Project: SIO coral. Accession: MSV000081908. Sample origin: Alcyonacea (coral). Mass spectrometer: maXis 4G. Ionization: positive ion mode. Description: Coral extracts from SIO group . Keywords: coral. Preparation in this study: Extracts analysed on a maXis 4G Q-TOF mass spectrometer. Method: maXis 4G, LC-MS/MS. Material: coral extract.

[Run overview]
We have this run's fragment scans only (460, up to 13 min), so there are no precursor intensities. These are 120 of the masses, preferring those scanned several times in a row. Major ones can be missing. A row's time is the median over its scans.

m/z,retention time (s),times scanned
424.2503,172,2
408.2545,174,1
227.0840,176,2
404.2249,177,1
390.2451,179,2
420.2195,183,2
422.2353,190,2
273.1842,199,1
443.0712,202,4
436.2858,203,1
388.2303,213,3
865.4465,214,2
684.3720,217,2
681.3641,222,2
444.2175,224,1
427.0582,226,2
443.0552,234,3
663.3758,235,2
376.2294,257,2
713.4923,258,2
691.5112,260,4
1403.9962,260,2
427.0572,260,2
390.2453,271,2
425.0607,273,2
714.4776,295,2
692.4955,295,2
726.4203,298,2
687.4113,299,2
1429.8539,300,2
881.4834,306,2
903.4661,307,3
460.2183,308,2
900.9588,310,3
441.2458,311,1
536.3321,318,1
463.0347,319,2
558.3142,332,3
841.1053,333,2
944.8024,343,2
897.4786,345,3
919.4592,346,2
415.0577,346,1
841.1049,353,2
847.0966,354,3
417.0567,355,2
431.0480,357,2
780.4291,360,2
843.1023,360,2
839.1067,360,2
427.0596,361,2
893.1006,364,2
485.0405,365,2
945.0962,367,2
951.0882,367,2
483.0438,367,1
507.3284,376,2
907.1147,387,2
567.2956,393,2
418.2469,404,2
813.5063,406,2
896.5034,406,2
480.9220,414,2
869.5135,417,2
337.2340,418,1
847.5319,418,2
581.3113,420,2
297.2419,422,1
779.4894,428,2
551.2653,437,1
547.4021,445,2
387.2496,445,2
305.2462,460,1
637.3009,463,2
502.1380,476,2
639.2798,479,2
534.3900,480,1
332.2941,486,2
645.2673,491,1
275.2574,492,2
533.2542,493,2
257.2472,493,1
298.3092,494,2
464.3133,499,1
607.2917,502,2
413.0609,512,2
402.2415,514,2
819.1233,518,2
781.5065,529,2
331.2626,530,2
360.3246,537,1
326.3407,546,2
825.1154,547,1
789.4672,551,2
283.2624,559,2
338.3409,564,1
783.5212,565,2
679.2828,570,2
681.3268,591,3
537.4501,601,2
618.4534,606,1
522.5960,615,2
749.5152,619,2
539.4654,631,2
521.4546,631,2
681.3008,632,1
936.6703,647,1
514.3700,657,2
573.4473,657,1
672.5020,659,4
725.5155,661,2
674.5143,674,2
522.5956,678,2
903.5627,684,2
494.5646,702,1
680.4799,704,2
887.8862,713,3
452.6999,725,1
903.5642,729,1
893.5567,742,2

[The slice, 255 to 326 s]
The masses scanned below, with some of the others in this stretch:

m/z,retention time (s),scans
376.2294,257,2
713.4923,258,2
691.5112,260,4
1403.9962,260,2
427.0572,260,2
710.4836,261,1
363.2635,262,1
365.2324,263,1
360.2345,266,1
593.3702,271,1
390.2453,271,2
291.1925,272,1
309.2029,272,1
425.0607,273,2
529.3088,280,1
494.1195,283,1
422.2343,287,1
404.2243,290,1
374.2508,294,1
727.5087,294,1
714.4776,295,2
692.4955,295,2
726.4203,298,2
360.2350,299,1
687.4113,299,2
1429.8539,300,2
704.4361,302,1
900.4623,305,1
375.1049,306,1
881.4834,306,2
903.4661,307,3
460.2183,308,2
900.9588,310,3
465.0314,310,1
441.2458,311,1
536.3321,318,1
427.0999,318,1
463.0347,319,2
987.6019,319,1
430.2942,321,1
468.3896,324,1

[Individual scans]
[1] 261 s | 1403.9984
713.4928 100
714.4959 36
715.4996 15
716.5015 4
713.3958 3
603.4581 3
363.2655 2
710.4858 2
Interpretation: The ion is C74H132N12NaO12+. This ion alone may not settle the call. Some main peaks are unassigned, so the spectrum may be mixed.

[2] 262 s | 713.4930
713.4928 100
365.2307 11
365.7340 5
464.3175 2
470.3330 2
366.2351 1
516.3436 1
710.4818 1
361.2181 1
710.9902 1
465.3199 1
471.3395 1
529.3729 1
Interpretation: Ion C37H66N6NaO6+, likely [M+Na]+ of C37H66N6O6; structure open. (p = 0.90). Likely class: Carboxylic acids and derivatives. This ion alone may not settle the call.
Assigned peaks:
- 464.3175 C22H43N5NaO4+
- 713.4928 precursor

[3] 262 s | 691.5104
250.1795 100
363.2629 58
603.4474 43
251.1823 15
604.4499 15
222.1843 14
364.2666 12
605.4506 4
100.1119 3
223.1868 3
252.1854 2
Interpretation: Comes out with scan 2, and together they fit one molecule, C37H66N6O6, as [M+Na]+ there and [M+H]+ here. Tentatively Almiramide D, C#CCCCCC(C)C(=O)N(C)C(C(=O)N(C)C(C(=O)NC(C(=O)N(C)C(C(=O)NC(C)C(N)=O)C(C)CC)C(C)CC)C(C)C)C(C)C or a related isomer (C37H66N6O6, [M+H]+). (p = 0.53). Likely class: Carboxylic acids and derivatives.
Assigned peaks:
- 222.1843 C14H24NO+
- 250.1795 C15H24NO2+
- 363.2629 C21H35N2O3+
- 603.4474 C34H59N4O5+ loss of C3H8N2O

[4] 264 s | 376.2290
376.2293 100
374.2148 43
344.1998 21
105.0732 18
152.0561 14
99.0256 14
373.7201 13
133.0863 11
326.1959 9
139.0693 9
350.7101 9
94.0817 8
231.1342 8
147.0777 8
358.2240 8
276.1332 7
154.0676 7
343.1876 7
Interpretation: Small ions: 133.0863 C6H13O3+. Commonly read as 133.0863 (polyethylene glycol unit), though other structures fit.

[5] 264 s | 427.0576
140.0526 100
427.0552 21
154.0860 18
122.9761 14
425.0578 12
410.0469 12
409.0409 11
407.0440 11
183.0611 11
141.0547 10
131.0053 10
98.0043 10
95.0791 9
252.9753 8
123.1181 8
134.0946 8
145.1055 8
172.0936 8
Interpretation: Small ions: 154.0860 C8H12NO2+.

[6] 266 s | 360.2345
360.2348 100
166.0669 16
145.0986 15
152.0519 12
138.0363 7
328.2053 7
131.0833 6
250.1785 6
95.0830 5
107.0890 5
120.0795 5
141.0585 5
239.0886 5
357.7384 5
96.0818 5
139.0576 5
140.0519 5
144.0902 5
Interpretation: Ion formula probably C22H34NOS+.

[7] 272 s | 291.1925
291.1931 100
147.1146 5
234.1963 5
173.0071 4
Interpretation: Ion formula probably C16H28NaO3+. This ion alone may not settle the call. (p = 0.86).
Assigned peaks:
- 234.1963 C16H26O+•
- 291.1931 precursor

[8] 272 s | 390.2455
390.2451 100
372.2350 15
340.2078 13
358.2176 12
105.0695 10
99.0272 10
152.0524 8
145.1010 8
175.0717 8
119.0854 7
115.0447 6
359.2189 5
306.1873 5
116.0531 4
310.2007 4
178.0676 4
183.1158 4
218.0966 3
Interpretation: The ion is C23H36NO2S+. (p = 0.91).
Structure candidates, most likely first:
- CCC(=O)CC(CCC=CC=CCCC=CC1CSC(C2CC2C)=N1)OC as [M+H]+: 14%
- CC(=Cc1csc(C)n1)C(O)CC=CCCCC(C)C(O)C(C)C(=O)C(C)C as [M+H-H2O]+: 3%
- C=CCC(CCC(=CC=CCCC=CC1CSC(C2CC2C)=N1)CO)OC as [M+H]+ (in silico): 3%
- not listed: 80%
Assigned peaks:
- 105.0695 C8H9+
- 116.0531 C5H10NS+
- 119.0854 C9H11+
- 145.1010 C11H13+
- 152.0524 C8H10NS+
- 178.0676 C10H12NS+
- 183.1158 C14H15+
- 306.1873 C18H28NOS+ loss of C5H8O
- 340.2078 C22H30NS+
- 358.2176 C22H32NOS+ loss of CH4O
- 372.2350 C23H34NOS+ loss of H2O
- 390.2451 precursor

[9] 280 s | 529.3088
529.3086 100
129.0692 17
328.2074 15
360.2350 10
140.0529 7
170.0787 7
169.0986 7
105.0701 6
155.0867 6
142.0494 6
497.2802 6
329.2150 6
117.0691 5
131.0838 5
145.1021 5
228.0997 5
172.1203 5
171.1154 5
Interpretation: Mass differences fit CH4O to 497.2802. Small ions: 171.1154 C13H15+, 142.0494 C6H8NO3+, 129.0692 C10H9+, 117.0691 C9H9+, 105.0701 C8H9+.

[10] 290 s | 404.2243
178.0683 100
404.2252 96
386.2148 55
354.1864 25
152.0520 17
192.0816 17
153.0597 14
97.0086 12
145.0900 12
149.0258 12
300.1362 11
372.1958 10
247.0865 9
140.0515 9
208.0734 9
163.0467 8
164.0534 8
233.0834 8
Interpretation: Ion formula probably C23H34NO3S+. (p = 0.61).
Structure candidates, most likely first:
- CC(=Cc1csc(C)n1)C1CC2OC2CC=CCCCCC(C)CCC(=O)O1 as [M+H]+: 15%
- Dihydroxydione 13, CCC(=O)C(C)C(O)C(C)C(=O)CCC(C)=CCC(O)C(C)=Cc1csc(C)n1 as [M+H-H2O]+: 9%
- CC1=CCC(C(C)=Cc2csc(C)n2)OC(=O)CCC(C)C(=O)C(C)CCC1 as [M+H]+ (in silico): 3%
- not listed: 73%
Assigned peaks:
- 140.0515 C7H10NS+
- 149.0258 C5H9O3S+
- 152.0520 C8H10NS+
- 153.0597 C8H11NS+•
- 178.0683 C10H12NS+
- 354.1864 C22H28NOS+
- 386.2148 C23H32NO2S+ loss of H2O
- 404.2252 precursor

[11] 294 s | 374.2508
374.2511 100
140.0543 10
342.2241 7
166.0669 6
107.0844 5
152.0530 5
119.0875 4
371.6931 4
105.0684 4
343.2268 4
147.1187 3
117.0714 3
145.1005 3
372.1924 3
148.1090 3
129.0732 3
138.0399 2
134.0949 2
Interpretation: Ion C23H36NOS+, likely [M+H]+ of C23H35NOS; structure open.

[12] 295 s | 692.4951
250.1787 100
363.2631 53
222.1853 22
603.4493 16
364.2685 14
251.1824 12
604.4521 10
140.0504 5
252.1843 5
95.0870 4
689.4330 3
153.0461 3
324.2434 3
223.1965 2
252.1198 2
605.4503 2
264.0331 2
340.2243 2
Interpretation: Ion C37H66N5O7+, likely [M+H]+ of C37H65N5O7; structure open. (p = 0.92). Likely class: Carboxylic acids and derivatives.
Structure candidates for C37H65N5O7 [M+H]+, most likely first:
- C#CCCCCC(C)C(=O)N(C)C(C(=O)N(C)C(C(=O)NC(C(=O)N(C)C(C(=O)NC(C)C(=O)O)C(C)CC)C(C)CC)C(C)C)C(C)C (in silico): 22%
- not listed: 78%
Assigned peaks:
- 222.1853 C14H24NO+
- 250.1787 C15H24NO2+
- 363.2631 C21H35N2O3+

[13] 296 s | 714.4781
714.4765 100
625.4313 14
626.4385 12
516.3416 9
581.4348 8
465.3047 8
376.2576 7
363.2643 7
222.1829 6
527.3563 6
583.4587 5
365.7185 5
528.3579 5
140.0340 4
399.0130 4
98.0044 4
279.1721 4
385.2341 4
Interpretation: Elutes with scan 12, and together they fit one molecule, C37H65N5O7, as [M+H]+ there and [M+Na]+ here. That would make the ion C37H65N5NaO7+.
Assigned peaks:
- 140.0340 C6H6NO3+
- 222.1829 C12H25NNaO+
- 581.4348 C32H62NaO7+ loss of C5H3N5
- 583.4587 C35H59N4O3+ loss of C2H6NNaO4
- 714.4765 precursor

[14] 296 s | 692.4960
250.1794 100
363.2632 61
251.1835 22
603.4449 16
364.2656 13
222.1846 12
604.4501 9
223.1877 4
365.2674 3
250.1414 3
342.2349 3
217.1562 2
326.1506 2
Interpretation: Ion C37H66N5O7+, likely [M+H]+ of C37H65N5O7; structure open. (p = 0.92). Likely class: Carboxylic acids and derivatives.
Structure candidates for C37H65N5O7 [M+H]+, most likely first:
- C#CCCCCC(C)C(=O)N(C)C(C(=O)N(C)C(C(=O)NC(C(=O)N(C)C(C(=O)NC(C)C(=O)O)C(C)CC)C(C)CC)C(C)C)C(C)C (in silico): 22%
- not listed: 78%
Assigned peaks:
- 222.1846 C14H24NO+
- 250.1794 C15H24NO2+
- 363.2632 C21H35N2O3+
- 603.4449 C34H59N4O5+ loss of C3H7NO2

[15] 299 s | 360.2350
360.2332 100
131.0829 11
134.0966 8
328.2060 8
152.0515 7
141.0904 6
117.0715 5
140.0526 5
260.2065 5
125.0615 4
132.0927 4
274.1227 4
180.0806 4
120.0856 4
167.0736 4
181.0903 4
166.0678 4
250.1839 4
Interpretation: Ion formula probably C22H34NOS+.

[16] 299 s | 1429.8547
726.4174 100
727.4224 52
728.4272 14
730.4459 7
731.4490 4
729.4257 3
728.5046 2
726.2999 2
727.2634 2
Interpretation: Ion formula probably C80H114N10NaO12+. This ion alone may not settle the call. Some main peaks are unassigned, so the spectrum may be mixed.

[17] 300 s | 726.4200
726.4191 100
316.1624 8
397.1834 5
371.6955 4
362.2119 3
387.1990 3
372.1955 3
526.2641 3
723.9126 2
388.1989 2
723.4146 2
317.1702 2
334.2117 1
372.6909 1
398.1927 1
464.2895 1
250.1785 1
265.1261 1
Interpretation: Tentatively Carmabin A, C#CCCCCC(C)CC(C)C(=O)N(C)C(Cc1ccccc1)C(=O)NC(C)C(=O)N(C)C(C)C(=O)N(C)C(Cc1ccc(OC)cc1)C(N)=O or a related isomer (C40H57N5O6, [M+Na]+). (p = 0.53). Likely class: Carboxylic acids and derivatives.
Assigned peaks:
- 250.1785 C15H24NO2+
- 265.1261 C10H18N4NaO3+
- 316.1624 C15H23N3NaO3+
- 372.1955 C25H26NO2+
- 387.1990 C18H28N4NaO4+
- 397.1834 C19H26N4NaO4+
- 726.4191 precursor

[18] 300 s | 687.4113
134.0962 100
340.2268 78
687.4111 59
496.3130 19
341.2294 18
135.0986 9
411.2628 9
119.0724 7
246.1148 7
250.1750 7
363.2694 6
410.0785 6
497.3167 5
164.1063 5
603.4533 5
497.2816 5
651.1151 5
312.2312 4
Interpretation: Ion C40H55N4O6+, likely [M+H]+ of C40H54N4O6; structure open. (p = 0.83). Likely class: Carboxylic acids and derivatives.
Assigned peaks:
- 134.0962 C9H12N+
- 164.1063 C10H14NO+
- 250.1750 C10H24N3O4+
- 312.2312 C21H30NO+
- 340.2268 C22H30NO2+
- 411.2628 C25H35N2O3+
- 496.3130 C29H42N3O4+ loss of C11H13NO2
- 497.2816 C37H37O+
- 687.4111 precursor

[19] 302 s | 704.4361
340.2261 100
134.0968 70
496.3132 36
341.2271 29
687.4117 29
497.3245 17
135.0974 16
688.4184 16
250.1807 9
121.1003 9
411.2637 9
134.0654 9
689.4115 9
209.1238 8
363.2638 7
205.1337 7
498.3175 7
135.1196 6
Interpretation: Elutes with scan 17, and the two masses fit one molecule, C40H57N5O6, as [M+Na]+ there and [M+H]+ here. That would make the ion C40H58N5O6+.
Assigned peaks:
- 134.0968 C9H12N+
- 209.1238 C6H17N4O4+
- 250.1807 C15H24NO2+
- 340.2261 C22H30NO2+
- 411.2637 C25H35N2O3+
- 687.4117 C40H55N4O6+ loss of NH3
- 688.4184 C40H56N4O6+•

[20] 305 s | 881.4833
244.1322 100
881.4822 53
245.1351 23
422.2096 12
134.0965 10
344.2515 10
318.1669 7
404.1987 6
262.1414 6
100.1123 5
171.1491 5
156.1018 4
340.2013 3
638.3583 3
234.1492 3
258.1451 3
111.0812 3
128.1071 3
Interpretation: Tentatively Carriebowmide, CCCC1NC(=O)C(C)NC(=O)C(CC(C)C)N(C)C(=O)C(Cc2ccccc2)NC(=O)C(CC[S+](C)[O-])NC(=O)C(Cc2ccccc2)N(C)C(=O)C(C(C)C)OC(=O)C1C or a related isomer (C46H68N6O9S, [M+H]+). (p = 0.51). Likely class: Peptidomimetics.
Structure candidates for C46H68N6O9S [M+H]+, most likely first:
- Carriebowmide, CCCC1NC(=O)C(C)NC(=O)C(CC(C)C)N(C)C(=O)C(Cc2ccccc2)NC(=O)C(CC[S+](C)[O-])NC(=O)C(Cc2ccccc2)N(C)C(=O)C(C(C)C)OC(=O)C1C: 41%
- not listed: 59%
Assigned peaks:
- 100.1123 C6H14N+
- 134.0965 C9H12N+
- 156.1018 C8H14NO2+
- 171.1491 C9H19N2O+
- 244.1322 C15H18NO2+
- 881.4822 precursor

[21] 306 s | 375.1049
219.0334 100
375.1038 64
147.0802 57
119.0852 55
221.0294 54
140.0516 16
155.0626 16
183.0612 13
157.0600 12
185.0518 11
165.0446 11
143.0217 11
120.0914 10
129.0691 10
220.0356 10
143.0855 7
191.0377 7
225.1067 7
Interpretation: Small ions: 157.0600 C6H9N2O3+, 143.0855 C11H11+, 129.0691 C10H9+, 119.0852 C9H11+.

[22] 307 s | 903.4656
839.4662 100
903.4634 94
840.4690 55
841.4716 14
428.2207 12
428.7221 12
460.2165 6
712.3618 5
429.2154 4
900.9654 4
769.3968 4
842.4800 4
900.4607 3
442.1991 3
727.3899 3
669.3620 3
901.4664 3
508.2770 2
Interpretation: Elutes with scan 20, and the two masses fit one molecule, C46H68N6O9S, as [M+H]+ there and [M+Na]+ here. The ion is then C46H68N6NaO9S+.
Structure candidates for C46H68N6O9S [M+Na]+, most likely first:
- Carriebowmide, CCCC1NC(=O)C(C)NC(=O)C(CC(C)C)N(C)C(=O)C(Cc2ccccc2)NC(=O)C(CC[S+](C)[O-])NC(=O)C(Cc2ccccc2)N(C)C(=O)C(C(C)C)OC(=O)C1C: 37%
- not listed: 63%

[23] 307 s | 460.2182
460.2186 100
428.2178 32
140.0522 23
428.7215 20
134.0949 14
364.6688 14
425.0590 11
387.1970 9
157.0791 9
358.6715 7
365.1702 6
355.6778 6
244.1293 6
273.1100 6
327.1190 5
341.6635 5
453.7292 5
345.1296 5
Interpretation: Not annotated.

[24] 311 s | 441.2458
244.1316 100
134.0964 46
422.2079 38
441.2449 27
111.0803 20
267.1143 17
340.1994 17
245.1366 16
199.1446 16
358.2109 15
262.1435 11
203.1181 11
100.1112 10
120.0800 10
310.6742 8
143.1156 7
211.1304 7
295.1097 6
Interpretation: Small ions: 134.0964 C9H12N+, 120.0800 C8H10N+, 111.0803 C7H11O+, 100.1112 C6H14N+.

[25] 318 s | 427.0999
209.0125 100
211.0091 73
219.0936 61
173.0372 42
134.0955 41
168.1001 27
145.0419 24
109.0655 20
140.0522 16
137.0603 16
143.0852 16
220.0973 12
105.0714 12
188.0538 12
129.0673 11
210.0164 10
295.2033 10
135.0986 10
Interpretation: [M+H]+ of C20H24Cl2N2O2S, probably Dechlorobarbamide, COC(=CC(=O)N(C)C(Cc1ccccc1)c1nccs1)CC(C)C(Cl)Cl. (p = 0.71). Likely class: Benzene and substituted derivatives.
Structure candidates for C20H24Cl2N2O2S [M+H]+, most likely first:
- Dechlorobarbamide, COC(=CC(=O)N(C)C(Cc1ccccc1)c1nccs1)CC(C)C(Cl)Cl: 71%
- not listed: 29%
Assigned peaks:
- 134.0955 C9H12N+
- 140.0522 C7H10NS+
- 143.0852 C11H11+
- 209.0125 C8H11Cl2O2+ (*C(=O)C=C(CC(C)C(Cl)Cl)OC)
- 211.0091 C9H8ClN2S+

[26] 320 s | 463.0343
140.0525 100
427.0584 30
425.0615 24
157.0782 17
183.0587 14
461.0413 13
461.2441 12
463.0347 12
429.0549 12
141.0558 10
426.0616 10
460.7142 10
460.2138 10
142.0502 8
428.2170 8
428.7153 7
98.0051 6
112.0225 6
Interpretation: Mass differences fit HCl to 427.0584. Small ions: 142.0502 C6H8NO3+.

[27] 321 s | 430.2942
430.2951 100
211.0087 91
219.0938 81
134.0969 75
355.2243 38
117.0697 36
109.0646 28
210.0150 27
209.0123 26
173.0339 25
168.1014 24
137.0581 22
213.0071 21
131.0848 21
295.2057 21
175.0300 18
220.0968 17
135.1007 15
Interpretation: Small ions: 131.0848 C10H11+, 117.0697 C9H9+, 109.0646 C7H9O+.

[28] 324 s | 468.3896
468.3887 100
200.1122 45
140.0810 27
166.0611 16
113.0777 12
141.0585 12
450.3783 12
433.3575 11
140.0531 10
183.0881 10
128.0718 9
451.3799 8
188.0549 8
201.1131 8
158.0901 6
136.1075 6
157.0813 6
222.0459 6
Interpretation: Mass differences fit H2O to 450.3783. Small ions: 140.0810 C6H10N3O+.

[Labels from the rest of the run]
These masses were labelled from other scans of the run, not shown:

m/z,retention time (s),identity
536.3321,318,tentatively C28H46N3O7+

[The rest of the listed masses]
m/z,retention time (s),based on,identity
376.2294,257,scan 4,unassigned
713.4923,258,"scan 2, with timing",probably [M+Na]+ of the molecule that gives 691.5112 (tentatively Almiramide D or an isomer)
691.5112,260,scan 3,"tentatively Almiramide D or an isomer, C37H66N6O6 [M+H]+"
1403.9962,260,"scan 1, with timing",probably [2M+Na]+ of the molecule that gives 691.5112 (tentatively Almiramide D or an isomer)
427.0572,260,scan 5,unassigned
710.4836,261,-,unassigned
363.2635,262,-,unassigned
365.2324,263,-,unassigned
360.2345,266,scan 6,tentatively C22H34NOS+
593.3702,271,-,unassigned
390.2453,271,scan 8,C23H36NO2S+
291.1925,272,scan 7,tentatively C16H28NaO3+
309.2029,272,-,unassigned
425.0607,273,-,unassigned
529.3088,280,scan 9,unassigned
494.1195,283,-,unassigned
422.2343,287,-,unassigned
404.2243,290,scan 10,tentatively C23H34NO3S+
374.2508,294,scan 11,probably C23H35NOS [M+H]+
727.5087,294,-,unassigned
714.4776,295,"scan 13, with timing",probably [M+Na]+ of the molecule that gives 692.4955 (C37H65N5O7)
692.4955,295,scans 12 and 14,probably C37H65N5O7 [M+H]+
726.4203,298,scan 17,"tentatively Carmabin A or an isomer, C40H57N5O6 [M+Na]+"
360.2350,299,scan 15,tentatively C22H34NOS+
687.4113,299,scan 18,probably C40H54N4O6 [M+H]+
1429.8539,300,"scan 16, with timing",probably [2M+Na]+ of the molecule that gives 726.4203 (tentatively Carmabin A or an isomer)
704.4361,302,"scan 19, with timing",probably [M+H]+ of the molecule that gives 726.4203 (tentatively Carmabin A or an isomer)
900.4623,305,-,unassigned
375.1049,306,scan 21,unassigned
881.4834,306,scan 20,"tentatively Carriebowmide or an isomer, C46H68N6O9S [M+H]+"
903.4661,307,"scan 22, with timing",probably [M+Na]+ of the molecule that gives 881.4834 (tentatively Carriebowmide or an isomer)
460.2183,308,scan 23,unassigned
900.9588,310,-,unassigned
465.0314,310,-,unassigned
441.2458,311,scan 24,unassigned
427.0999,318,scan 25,"likely Dechlorobarbamide, C20H24Cl2N2O2S [M+H]+"
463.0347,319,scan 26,unassigned
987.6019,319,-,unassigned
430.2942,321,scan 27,unassigned
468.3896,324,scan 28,unassigned

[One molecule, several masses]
- At 260 s, 3 masses probably come from one molecule, tentatively Almiramide D or an isomer (C37H66N6O6): 691.5112 [M+H]+, 713.4923 [M+Na]+ and 1403.9962 [2M+Na]+.
- At 295 s, 2 masses probably come from one molecule, C37H65N5O7: 692.4955 [M+H]+ and 714.4776 [M+Na]+.
- At 298 s, 3 masses probably come from one molecule, tentatively Carmabin A or an isomer (C40H57N5O6): 726.4203 [M+Na]+, 704.4361 [M+H]+ and 1429.8539 [2M+Na]+.
- At 306 s, 2 masses probably come from one molecule, tentatively Carriebowmide or an isomer (C46H68N6O9S): 881.4834 [M+H]+ and 903.4661 [M+Na]+.